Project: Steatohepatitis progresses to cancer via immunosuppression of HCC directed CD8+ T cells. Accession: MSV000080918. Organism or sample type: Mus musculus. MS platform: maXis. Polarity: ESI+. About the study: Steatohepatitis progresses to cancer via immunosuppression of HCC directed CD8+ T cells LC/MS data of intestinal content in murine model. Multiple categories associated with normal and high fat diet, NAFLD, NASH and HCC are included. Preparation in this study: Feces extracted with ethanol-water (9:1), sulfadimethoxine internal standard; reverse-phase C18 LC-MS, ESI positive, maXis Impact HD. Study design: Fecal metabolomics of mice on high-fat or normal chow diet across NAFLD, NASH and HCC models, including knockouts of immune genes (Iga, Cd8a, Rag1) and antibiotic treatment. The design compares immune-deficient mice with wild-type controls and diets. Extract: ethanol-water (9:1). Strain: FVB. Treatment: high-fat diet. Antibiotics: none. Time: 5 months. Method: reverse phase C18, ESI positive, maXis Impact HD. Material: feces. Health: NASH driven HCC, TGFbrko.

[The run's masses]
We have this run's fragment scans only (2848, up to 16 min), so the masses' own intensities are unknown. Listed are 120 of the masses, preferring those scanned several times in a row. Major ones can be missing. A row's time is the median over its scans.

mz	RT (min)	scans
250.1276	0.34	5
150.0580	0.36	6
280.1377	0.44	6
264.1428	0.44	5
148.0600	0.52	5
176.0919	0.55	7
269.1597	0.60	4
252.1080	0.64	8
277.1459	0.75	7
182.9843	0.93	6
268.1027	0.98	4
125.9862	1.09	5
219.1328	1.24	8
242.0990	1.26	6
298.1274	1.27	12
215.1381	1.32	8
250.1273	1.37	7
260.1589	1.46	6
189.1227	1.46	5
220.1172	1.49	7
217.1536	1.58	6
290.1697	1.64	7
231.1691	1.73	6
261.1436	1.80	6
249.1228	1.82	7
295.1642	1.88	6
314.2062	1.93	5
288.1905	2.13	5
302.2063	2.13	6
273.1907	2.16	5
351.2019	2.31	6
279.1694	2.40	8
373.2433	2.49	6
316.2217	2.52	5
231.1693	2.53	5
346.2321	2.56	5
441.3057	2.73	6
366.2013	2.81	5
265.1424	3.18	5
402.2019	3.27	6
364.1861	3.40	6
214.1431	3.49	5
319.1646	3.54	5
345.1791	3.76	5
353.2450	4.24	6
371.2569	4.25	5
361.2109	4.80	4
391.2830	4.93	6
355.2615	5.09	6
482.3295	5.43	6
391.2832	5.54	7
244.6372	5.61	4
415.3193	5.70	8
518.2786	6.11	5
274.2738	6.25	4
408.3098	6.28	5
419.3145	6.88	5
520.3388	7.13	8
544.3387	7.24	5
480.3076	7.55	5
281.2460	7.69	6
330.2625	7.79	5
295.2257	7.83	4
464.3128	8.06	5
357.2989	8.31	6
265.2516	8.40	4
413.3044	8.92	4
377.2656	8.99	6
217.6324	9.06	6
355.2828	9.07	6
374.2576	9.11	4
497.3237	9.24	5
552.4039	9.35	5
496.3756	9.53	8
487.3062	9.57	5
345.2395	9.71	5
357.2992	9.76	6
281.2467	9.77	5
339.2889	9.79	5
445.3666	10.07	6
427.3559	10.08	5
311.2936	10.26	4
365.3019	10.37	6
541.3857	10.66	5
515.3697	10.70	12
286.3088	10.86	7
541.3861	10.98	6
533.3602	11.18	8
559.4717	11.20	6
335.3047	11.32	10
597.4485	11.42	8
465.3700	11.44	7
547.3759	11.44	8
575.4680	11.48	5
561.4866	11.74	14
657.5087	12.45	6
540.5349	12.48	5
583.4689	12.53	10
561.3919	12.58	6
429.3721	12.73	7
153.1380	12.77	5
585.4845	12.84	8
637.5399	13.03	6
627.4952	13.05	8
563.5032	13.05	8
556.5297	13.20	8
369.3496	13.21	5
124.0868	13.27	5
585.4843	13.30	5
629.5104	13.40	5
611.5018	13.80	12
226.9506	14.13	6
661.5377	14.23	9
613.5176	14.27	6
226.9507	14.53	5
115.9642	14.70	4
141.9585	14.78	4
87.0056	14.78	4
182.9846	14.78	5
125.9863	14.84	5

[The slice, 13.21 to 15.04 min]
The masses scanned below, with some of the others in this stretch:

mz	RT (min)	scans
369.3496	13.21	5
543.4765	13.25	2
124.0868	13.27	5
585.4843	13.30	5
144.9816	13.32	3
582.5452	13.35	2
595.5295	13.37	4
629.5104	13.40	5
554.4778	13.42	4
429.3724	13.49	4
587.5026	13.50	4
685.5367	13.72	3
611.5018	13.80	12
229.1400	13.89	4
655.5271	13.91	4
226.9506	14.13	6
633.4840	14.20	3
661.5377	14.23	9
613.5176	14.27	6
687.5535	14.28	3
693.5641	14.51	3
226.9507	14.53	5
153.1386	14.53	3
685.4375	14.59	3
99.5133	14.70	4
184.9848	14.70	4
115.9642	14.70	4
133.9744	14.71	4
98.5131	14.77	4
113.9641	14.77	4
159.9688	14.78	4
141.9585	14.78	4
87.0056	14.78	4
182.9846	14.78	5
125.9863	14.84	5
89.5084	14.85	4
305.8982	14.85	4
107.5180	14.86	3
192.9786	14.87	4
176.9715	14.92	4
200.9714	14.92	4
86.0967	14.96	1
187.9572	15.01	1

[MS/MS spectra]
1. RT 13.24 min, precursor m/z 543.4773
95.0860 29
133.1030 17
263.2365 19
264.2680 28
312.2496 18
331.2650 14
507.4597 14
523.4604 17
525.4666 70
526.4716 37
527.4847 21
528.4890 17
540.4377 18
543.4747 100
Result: Ion formula probably C36H63O3+.

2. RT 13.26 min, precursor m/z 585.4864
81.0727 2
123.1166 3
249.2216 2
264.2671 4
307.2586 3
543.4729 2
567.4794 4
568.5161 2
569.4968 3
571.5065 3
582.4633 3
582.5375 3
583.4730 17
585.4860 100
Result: Ion formula probably C38H65O4+.

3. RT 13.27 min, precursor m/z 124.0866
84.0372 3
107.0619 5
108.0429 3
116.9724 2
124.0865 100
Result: Ion formula C6H10N3+; adduct and structure open. This scan alone may not settle the call.

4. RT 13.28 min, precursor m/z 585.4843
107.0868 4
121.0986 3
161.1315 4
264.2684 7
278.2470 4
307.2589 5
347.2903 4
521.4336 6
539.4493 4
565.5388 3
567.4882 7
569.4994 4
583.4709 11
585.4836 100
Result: Ion formula probably C38H65O4+. This scan alone may not settle the call.

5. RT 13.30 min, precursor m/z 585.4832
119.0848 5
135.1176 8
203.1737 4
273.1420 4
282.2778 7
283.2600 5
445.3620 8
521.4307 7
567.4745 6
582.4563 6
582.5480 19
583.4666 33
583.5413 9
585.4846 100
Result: Ion formula probably C38H65O4+. This scan alone may not settle the call.

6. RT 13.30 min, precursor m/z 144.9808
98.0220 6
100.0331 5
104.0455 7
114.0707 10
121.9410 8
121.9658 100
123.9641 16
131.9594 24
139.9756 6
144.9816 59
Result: Likely inorganic or metal-containing ion.

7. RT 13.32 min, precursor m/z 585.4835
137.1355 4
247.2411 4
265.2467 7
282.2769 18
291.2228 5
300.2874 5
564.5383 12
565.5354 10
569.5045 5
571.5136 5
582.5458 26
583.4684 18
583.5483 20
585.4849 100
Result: Ion formula probably C38H65O4+. This scan alone may not settle the call.

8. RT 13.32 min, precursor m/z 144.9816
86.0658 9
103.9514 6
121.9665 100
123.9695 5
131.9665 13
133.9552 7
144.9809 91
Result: Likely inorganic or metal-containing ion.

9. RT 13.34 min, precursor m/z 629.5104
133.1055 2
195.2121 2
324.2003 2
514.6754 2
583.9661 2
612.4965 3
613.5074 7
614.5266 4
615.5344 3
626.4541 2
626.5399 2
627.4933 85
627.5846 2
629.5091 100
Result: Ion formula probably C38H70NaO5+. This ion alone may not settle the call.

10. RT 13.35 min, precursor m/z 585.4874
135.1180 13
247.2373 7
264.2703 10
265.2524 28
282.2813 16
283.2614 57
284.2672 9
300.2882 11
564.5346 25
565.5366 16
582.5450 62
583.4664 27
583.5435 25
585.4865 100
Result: Ion formula probably C38H65O4+. This scan alone may not settle the call.

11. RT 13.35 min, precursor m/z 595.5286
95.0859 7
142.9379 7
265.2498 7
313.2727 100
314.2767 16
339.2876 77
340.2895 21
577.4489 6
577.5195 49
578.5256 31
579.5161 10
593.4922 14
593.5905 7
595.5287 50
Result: Ion formula probably C37H71O5+.
Peak assignments:
m/z 595.5287 C37H71O5+ (precursor)
m/z 577.5195 C37H69O4+ (loss of H2O)
m/z 339.2876 C21H39O3+
m/z 313.2727 C19H37O3+
m/z 95.0859 C7H11+

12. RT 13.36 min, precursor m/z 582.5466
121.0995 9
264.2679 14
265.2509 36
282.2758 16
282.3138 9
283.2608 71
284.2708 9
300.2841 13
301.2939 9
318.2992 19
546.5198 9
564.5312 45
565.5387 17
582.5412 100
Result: Ion formula probably C36H72NO4+.
Peak assignments:
m/z 582.5412 C36H72NO4+ (precursor)
m/z 564.5312 C36H70NO3+ (loss of H2O)
m/z 546.5198 C36H68NO2+ (loss of 2 H2O)
m/z 318.2992 C18H40NO3+
m/z 283.2608 C18H35O2+
m/z 282.3138 C19H40N+
m/z 265.2509 C18H33O+
m/z 264.2679 C18H34N+

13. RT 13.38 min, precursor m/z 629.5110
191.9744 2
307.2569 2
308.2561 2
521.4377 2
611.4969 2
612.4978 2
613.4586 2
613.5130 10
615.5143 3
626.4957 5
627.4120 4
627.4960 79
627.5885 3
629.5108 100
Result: Ion formula probably C38H70NaO5+. This ion alone may not settle the call.

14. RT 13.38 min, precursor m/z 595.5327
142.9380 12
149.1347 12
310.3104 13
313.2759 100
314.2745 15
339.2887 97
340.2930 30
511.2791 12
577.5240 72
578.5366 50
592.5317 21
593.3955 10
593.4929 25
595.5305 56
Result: Ion formula C37H71O5+; adduct and structure open. This scan alone may not settle the call.

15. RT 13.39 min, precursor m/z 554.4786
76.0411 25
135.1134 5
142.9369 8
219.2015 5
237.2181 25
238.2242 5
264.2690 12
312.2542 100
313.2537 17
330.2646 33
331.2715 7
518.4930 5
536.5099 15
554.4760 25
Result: C33H64NO5+; most likely C33H63NO5 as [M+H]+. No structure assigned. This scan alone may not settle the call.
Peak assignments:
m/z 554.4760 C33H64NO5+ (precursor)
m/z 330.2646 C18H36NO4+
m/z 312.2542 C18H34NO3+
m/z 264.2690 C18H34N+
Possible structures for C33H63NO5 [M+H]+ (probability):
Topostin B-553, CCCCCCCCCCCCCC(CC(=O)NCC(=O)O)OC(=O)CCCCCCCCCCCC(C)C: 0.27
CC(C)CCCCCCCCCCCC(=O)OC(CCCCCCCCCCC(C)C)CC(=O)NCC(=O)O: 0.04
2-(9-tetradecanoyloxyheptadecanoylamino)acetic acid, CCCCCCCCCCCCCC(=O)OC(CCCCCCCC)CCCCCCCC(=O)NCC(=O)O: 0.04
none of these: 0.65

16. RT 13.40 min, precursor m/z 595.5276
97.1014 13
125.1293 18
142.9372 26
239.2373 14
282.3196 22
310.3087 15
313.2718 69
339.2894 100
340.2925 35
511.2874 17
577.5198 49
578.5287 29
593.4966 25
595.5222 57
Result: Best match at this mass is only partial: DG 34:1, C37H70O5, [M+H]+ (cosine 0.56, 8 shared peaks). Tentative formulas, best first: C37H71O5+, score 0.93. If right, neutral C37H70O5, [M+H]+. If C37H71O5+: fragment formulas: 577.5198 C37H69O4+, 339.2894 C21H39O3+, 313.2718 C19H37O3+, 239.2373 C16H31O+, 97.1014 C7H13+. Mass differences fit H2O to 577.5198.

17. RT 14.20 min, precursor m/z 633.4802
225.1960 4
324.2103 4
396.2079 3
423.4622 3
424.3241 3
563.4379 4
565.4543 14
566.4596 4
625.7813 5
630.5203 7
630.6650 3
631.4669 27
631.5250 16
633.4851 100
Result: No annotation.

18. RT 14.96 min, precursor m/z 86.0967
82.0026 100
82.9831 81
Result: Ion formula probably C5H12N+. May be an in-source fragment.

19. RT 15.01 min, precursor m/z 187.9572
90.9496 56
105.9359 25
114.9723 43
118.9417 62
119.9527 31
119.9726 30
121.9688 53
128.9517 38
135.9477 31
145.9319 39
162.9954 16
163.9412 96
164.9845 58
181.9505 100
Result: Unknown.

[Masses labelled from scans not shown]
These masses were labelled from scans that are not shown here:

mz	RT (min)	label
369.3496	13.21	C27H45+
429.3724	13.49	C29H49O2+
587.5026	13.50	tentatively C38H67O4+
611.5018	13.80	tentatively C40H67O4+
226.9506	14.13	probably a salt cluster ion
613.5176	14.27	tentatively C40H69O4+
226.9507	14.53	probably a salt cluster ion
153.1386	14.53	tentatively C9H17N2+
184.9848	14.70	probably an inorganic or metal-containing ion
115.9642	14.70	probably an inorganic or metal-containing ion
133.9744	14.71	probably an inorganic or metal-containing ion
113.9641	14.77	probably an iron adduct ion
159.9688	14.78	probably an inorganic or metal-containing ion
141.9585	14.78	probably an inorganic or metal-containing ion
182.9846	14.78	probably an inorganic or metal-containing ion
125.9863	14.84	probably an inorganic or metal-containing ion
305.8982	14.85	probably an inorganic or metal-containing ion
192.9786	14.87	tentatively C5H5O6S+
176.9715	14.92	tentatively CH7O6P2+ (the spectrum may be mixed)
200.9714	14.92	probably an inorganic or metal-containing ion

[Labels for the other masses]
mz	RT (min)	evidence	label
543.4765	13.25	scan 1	tentatively C36H63O3+
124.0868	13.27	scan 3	probably C6H10N3+
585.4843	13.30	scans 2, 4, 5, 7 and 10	tentatively C38H65O4+
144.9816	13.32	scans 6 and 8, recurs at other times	probably an inorganic or metal-containing ion (perhaps background, or a peak's tail)
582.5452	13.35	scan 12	tentatively C36H72NO4+
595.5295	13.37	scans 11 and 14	tentatively C37H71O5+
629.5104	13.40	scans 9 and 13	tentatively C38H70NaO5+
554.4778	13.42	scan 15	probably C33H63NO5 [M+H]+
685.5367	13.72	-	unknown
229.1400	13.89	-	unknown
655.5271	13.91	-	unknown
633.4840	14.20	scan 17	unknown
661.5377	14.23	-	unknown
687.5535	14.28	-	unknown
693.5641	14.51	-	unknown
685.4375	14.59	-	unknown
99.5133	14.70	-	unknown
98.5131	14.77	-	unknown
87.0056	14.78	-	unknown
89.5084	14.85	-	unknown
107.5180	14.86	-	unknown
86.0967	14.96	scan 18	tentatively C5H12N+
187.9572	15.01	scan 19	unknown